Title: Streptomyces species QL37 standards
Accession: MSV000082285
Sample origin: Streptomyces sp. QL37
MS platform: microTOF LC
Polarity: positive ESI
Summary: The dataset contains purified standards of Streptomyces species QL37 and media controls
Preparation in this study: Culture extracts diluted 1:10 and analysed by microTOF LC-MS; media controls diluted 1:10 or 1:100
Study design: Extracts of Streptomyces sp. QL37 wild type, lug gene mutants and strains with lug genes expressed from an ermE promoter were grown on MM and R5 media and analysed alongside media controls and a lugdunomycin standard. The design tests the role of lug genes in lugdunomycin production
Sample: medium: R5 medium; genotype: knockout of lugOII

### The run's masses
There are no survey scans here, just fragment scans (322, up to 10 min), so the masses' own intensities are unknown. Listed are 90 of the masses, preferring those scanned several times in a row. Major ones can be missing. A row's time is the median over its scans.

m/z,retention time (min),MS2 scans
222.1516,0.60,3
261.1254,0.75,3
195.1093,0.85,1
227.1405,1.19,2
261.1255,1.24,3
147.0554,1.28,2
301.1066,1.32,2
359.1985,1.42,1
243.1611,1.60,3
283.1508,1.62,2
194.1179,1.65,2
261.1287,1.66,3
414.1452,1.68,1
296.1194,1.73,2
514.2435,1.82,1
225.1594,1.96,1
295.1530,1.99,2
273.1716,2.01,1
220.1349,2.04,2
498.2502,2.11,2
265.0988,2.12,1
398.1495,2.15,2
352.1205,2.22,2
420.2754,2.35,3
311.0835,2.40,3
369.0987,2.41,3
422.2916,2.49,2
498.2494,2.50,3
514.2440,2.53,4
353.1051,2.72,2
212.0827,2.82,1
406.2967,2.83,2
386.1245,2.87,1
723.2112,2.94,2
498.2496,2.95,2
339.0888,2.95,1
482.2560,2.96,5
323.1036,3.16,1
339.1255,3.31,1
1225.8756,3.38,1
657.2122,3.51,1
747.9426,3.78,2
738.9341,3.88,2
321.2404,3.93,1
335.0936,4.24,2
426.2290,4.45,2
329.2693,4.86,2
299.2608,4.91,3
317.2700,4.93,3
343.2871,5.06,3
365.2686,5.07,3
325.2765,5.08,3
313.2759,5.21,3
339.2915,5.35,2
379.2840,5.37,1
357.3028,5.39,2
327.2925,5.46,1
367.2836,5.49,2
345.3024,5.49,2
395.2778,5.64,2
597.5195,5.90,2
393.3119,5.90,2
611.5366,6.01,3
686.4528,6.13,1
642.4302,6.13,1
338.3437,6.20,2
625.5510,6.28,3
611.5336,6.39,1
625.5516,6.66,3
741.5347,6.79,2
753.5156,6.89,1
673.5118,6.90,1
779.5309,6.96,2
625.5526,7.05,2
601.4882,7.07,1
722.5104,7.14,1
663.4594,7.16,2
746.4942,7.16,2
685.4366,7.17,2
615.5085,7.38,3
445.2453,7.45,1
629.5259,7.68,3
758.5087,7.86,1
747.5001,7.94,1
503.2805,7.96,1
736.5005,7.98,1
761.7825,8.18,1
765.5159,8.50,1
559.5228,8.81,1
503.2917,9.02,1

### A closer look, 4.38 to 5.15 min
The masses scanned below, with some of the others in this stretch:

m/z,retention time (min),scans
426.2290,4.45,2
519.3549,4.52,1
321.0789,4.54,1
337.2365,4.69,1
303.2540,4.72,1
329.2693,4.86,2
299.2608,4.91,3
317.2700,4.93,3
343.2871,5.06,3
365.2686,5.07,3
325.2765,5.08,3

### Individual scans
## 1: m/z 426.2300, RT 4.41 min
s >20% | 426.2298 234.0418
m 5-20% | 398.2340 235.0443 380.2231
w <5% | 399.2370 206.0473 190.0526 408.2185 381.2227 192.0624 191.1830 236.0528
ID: Tentatively Saccharoquinoline, CC1(C)CCCC2(C)C1CCC1(C)Oc3c(O)c(O)c4nc(C(=O)O)ccc4c3CC12 (C25H31NO5, [M+H]+). Estimated probability 0.54.
Chance of each structure for C25H31NO5 [M+H]+: Saccharoquinoline, CC1(C)CCCC2(C)C1CCC1(C)Oc3c(O)c(O)c4nc(C(=O)O)ccc4c3CC12 (54%); none of these (46%)
Peaks: 426.2298 = C25H32NO5+ (precursor); 408.2185 = C25H30NO4+ loss of H2O; 398.2340 = C24H32NO4+ loss of CO; 380.2231 = C24H30NO3+ loss of CH2O2; 236.0528 = C11H10NO5+ loss of C14H22; 234.0418 = C11H8NO5+ loss of C14H24

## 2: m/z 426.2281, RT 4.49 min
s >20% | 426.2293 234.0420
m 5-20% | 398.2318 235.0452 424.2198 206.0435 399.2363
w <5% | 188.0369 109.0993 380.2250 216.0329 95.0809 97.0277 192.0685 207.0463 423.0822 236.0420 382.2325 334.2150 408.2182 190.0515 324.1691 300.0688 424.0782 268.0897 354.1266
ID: Tentative composition C25H32NO5+. Estimated probability 0.55.
Chance of each structure for C25H31NO5 [M+H]+: Saccharoquinoline, CC1(C)CCCC2(C)C1CCC1(C)Oc3c(O)c(O)c4nc(C(=O)O)ccc4c3CC12 (39%); none of these (61%)
Peaks: 426.2293 = C25H32NO5+ (precursor); 408.2182 = C25H30NO4+ loss of H2O; 398.2318 = C24H32NO4+ loss of CO; 380.2250 = C24H30NO3+ loss of CH2O2; 334.2150 = C23H28NO+ loss of C2H4O4; 234.0420 = C11H8NO5+ loss of C14H24; 206.0435 = C10H8NO4+; 190.0515 = C10H8NO3+; 109.0993 = C8H13+; 97.0277 = C5H5O2+

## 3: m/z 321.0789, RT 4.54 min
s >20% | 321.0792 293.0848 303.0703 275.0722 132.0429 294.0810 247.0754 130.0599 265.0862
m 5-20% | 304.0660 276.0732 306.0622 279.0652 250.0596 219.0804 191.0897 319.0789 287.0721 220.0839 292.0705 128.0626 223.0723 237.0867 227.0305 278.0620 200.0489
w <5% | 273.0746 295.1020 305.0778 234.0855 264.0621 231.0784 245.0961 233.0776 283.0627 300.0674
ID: Ion C19H13O5+, likely [M+H]+ of C19H12O5; structure open.

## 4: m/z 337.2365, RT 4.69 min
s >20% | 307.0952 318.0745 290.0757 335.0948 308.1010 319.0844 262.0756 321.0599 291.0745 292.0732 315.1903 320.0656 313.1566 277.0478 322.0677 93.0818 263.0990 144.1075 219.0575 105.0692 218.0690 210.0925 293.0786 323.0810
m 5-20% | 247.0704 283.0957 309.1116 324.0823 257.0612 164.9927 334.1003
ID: Tentative composition C18H34NaO4+. This ion alone may not settle the call.

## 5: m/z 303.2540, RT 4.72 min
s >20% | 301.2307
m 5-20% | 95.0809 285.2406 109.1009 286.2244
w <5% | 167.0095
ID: Tentative composition C17H35O4+. Much of the strong signal is not assigned to this ion.

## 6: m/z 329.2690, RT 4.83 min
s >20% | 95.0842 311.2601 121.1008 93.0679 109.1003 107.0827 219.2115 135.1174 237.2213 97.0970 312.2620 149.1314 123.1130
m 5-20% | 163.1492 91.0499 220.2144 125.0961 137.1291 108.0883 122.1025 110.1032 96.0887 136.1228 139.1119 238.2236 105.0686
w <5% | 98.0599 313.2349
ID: Ion C19H37O4+, likely [M+H]+ of C19H36O4; structure open. Estimated probability 0.98. Class: Glycerolipids.
Peaks: 313.2349 = C18H33O4+ loss of CH4; 311.2601 = C19H35O3+ loss of H2O; 237.2213 = C16H29O+ loss of C3H8O3; 219.2115 = C16H27+; 163.1492 = C12H19+; 149.1314 = C11H17+; 139.1119 = C9H15O+ loss of C10H22O3; 135.1174 = C10H15+; 125.0961 = C8H13O+; 121.1008 = C9H13+; 109.1003 = C8H13+; 105.0686 = C8H9+; 95.0842 = C7H11+

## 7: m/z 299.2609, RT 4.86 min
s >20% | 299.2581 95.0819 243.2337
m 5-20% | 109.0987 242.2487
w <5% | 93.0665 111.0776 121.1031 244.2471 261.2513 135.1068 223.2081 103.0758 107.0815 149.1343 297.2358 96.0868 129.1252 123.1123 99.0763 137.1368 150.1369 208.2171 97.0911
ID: Composition C18H35O3+; not identified further. This scan alone may not settle the call.

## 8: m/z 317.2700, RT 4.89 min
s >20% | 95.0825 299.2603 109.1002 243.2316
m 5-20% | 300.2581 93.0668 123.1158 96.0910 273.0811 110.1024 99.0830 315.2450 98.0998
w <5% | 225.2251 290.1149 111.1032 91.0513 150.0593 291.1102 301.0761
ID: Composition C18H37O4+; not identified further. Estimated probability 1.00. Class: Glycerolipids.
Peaks: 299.2603 = C18H35O3+ loss of H2O; 243.2316 = C15H31O2+ loss of C3H6O2; 123.1158 = C9H15+; 109.1002 = C8H13+

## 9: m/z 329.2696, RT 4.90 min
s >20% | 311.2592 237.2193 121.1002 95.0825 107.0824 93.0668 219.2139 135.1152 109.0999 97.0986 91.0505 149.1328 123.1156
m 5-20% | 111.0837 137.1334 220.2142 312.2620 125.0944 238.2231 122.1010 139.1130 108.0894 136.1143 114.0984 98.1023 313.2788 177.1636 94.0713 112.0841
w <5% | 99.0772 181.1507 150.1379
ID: Ion C19H37O4+, likely [M+H]+ of C19H36O4; structure open. Estimated probability 0.98. Class: Glycerolipids.
Peaks: 311.2592 = C19H35O3+ loss of H2O; 237.2193 = C16H29O+ loss of C3H8O3; 177.1636 = C13H21+; 149.1328 = C11H17+; 139.1130 = C9H15O+ loss of C10H22O3; 137.1334 = C10H17+ loss of C9H20O4; 135.1152 = C10H15+; 125.0944 = C8H13O+; 123.1156 = C9H15+; 121.1002 = C9H13+; 109.0999 = C8H13+

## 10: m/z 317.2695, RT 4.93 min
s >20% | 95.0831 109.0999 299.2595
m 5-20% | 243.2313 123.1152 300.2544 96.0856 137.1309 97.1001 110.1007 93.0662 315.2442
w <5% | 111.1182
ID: Composition C18H37O4+; not identified further. Estimated probability 1.00.
Peaks: 299.2595 = C18H35O3+ loss of H2O; 243.2313 = C15H31O2+ loss of C3H6O2; 137.1309 = C10H17+; 123.1152 = C9H15+; 111.1182 = C8H15+; 109.0999 = C8H13+; 97.1001 = C7H13+

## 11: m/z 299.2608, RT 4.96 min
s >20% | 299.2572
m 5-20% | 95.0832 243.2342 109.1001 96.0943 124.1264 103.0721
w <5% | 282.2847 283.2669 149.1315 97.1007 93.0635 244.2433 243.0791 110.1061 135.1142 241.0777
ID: Ion C18H35O3+, likely [M+H]+ of C18H34O3; structure open. This scan alone may not settle the call. Estimated probability 0.75.
Peaks: 299.2572 = C18H35O3+ (precursor); 243.2342 = C15H31O2+ loss of C3H4O; 149.1315 = C11H17+; 109.1001 = C8H13+ loss of C10H22O3; 97.1007 = C7H13+

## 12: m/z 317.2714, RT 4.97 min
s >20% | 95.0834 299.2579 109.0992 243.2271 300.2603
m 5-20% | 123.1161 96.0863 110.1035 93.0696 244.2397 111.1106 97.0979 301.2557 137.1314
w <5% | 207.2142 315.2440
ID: Composition C18H37O4+; not identified further. Much of the strong signal is not assigned to this ion.

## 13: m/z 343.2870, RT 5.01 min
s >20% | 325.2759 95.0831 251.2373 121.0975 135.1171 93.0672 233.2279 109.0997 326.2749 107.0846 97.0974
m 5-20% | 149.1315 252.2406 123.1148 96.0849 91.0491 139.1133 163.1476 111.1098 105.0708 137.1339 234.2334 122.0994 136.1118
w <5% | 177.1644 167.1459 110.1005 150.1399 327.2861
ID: [M+H]+ of MG 17:1, C20H38O4. Estimated probability 0.94.
Peaks: 325.2759 = C20H37O3+ loss of H2O; 251.2373 = C17H31O+ loss of C3H8O3; 233.2279 = C17H29+; 177.1644 = C13H21+; 163.1476 = C12H19+; 149.1315 = C11H17+; 139.1133 = C9H15O+; 137.1339 = C10H17+; 135.1171 = C10H15+; 109.0997 = C8H13+; 107.0846 = C8H11+; 105.0708 = C8H9+

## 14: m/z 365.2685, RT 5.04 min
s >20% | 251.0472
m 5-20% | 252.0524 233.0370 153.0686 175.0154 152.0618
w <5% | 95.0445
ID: Elutes with scan 13, and together they fit one molecule, C20H38O4, as [M+H]+ there and [M+Na]+ here. The ion is then C20H38NaO4+.

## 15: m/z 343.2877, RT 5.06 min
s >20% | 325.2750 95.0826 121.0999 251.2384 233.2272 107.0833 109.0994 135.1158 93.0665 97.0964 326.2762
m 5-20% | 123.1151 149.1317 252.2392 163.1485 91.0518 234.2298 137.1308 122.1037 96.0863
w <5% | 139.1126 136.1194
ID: Ion C20H39O4+, likely [M+H]+ of C20H38O4; structure open. Estimated probability 0.85.
Peaks: 325.2750 = C20H37O3+ loss of H2O; 251.2384 = C17H31O+ loss of C3H8O3; 233.2272 = C17H29+; 163.1485 = C12H19+; 149.1317 = C11H17+; 139.1126 = C9H15O+; 137.1308 = C10H17+; 135.1158 = C10H15+; 123.1151 = C9H15+; 121.0999 = C9H13+; 109.0994 = C8H13+

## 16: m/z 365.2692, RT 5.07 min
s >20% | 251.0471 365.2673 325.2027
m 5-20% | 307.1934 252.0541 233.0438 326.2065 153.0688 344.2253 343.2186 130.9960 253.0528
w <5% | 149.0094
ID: Appears at about the same time as scan 13, and the two masses fit one molecule, C20H38O4, as [M+H]+ there and [M+Na]+ here. So this ion is probably C20H38NaO4+.

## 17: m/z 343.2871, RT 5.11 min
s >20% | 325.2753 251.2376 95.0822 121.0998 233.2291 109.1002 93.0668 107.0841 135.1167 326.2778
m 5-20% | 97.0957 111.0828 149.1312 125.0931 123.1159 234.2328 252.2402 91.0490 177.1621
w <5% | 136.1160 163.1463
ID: Ion C20H39O4+, likely [M+H]+ of C20H38O4; structure open. Estimated probability 0.85.
Peaks: 325.2753 = C20H37O3+ loss of H2O; 251.2376 = C17H31O+ loss of C3H8O3; 177.1621 = C13H21+; 163.1463 = C12H19+; 149.1312 = C11H17+; 135.1167 = C10H15+; 123.1159 = C9H15+; 121.0998 = C9H13+; 109.1002 = C8H13+; 107.0841 = C8H11+

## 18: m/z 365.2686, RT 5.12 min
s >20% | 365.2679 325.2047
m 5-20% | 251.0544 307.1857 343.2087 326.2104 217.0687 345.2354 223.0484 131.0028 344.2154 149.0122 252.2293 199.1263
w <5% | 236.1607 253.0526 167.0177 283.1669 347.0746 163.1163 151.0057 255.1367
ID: Elutes with scan 13, and together they fit one molecule, C20H38O4, as [M+H]+ there and [M+Na]+ here. So this ion is probably C20H38NaO4+.

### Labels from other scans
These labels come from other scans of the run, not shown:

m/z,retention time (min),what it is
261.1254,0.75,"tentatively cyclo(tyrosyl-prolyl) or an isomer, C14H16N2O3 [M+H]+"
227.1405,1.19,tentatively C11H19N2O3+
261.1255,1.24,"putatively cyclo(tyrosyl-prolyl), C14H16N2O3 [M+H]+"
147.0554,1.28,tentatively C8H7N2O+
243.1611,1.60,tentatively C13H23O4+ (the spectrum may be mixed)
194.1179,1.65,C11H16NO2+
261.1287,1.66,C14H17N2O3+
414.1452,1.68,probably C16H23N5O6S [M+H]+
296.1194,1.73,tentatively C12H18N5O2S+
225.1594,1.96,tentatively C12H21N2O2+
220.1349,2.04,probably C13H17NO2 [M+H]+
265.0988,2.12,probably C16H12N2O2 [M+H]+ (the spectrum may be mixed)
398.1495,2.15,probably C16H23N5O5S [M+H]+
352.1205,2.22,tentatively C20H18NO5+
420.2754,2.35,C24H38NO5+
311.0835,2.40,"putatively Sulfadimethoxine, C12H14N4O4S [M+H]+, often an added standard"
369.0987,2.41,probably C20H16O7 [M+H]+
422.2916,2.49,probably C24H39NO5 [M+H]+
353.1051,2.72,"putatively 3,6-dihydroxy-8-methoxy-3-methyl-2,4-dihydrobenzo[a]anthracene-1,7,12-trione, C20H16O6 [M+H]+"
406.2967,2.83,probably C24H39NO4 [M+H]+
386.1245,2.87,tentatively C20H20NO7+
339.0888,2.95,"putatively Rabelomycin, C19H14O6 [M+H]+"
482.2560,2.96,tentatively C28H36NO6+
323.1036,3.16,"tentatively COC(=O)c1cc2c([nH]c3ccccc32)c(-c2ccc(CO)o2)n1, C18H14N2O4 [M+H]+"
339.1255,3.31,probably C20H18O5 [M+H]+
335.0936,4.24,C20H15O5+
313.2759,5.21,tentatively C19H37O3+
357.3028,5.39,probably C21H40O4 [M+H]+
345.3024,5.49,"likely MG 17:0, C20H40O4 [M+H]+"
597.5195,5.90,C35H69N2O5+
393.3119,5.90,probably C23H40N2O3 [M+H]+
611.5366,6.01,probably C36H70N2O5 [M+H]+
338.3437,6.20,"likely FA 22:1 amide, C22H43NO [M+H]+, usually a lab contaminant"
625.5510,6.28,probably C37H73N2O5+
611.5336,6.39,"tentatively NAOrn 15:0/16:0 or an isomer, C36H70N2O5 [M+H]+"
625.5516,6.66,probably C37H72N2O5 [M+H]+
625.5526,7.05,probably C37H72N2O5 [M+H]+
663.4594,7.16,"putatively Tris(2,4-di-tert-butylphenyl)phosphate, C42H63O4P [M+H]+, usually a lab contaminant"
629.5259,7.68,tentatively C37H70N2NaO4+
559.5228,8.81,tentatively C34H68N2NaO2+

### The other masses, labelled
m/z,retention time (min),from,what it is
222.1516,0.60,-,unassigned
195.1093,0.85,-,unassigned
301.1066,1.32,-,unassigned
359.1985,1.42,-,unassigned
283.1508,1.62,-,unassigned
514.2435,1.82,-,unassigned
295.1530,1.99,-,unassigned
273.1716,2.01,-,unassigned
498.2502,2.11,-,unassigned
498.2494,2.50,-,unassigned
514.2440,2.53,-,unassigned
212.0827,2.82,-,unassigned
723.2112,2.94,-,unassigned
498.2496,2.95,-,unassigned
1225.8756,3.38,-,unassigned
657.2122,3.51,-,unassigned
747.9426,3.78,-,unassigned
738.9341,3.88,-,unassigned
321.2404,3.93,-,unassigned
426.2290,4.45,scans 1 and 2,"tentatively Saccharoquinoline, C25H31NO5 [M+H]+"
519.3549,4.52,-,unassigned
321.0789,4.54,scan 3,probably C19H12O5 [M+H]+
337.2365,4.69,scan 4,tentatively C18H34NaO4+
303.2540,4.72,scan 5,tentatively C17H35O4+ (the spectrum may be mixed)
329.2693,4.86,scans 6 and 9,probably C19H36O4 [M+H]+
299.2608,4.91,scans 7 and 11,probably C18H34O3 [M+H]+
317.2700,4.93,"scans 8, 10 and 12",C18H37O4+
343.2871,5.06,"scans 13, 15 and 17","MG 17:1, C20H38O4 [M+H]+"
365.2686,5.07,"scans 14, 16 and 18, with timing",probably [M+Na]+ of the molecule that gives 343.2871 (MG 17:1)
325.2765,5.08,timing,probably [M+H-H2O]+ of the molecule that gives 343.2871 (MG 17:1)
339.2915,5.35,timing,probably [M+H-H2O]+ of the molecule that gives 357.3028 (C21H40O4)
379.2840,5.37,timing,probably [M+Na]+ of the molecule that gives 357.3028 (C21H40O4)
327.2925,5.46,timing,probably [M+H-H2O]+ of the molecule that gives 345.3024 (likely MG 17:0)
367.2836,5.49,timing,probably [M+Na]+ of the molecule that gives 345.3024 (likely MG 17:0)
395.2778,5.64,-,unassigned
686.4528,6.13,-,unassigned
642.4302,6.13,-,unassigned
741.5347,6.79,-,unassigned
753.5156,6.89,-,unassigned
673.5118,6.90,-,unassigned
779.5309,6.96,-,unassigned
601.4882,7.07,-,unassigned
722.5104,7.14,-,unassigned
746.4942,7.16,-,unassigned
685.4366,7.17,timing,"probably [M+Na]+ of the molecule that gives 663.4594 (putatively Tris(2,4-di-tert-butylphenyl)phosphate), usually a lab contaminant"
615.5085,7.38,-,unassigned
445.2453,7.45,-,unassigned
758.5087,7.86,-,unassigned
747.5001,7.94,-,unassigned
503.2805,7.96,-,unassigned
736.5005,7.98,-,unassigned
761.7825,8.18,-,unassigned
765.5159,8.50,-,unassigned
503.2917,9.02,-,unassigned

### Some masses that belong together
- At 5.06 min, 3 masses probably come from one molecule, MG 17:1 (C20H38O4): 343.2871 [M+H]+, 365.2686 [M+Na]+ and 325.2765 [M+H-H2O]+.
- At 5.39 min, 3 masses probably come from one molecule, C21H40O4: 357.3028 [M+H]+, 379.2840 [M+Na]+ and 339.2915 [M+H-H2O]+.
- At 5.49 min, 3 masses probably come from one molecule, likely MG 17:0 (C20H40O4): 345.3024 [M+H]+, 367.2836 [M+Na]+ and 327.2925 [M+H-H2O]+.
- At 7.16 min, 2 masses probably come from one molecule, putatively Tris(2,4-di-tert-butylphenyl)phosphate (C42H63O4P), usually a lab contaminant: 663.4594 [M+H]+ and 685.4366 [M+Na]+.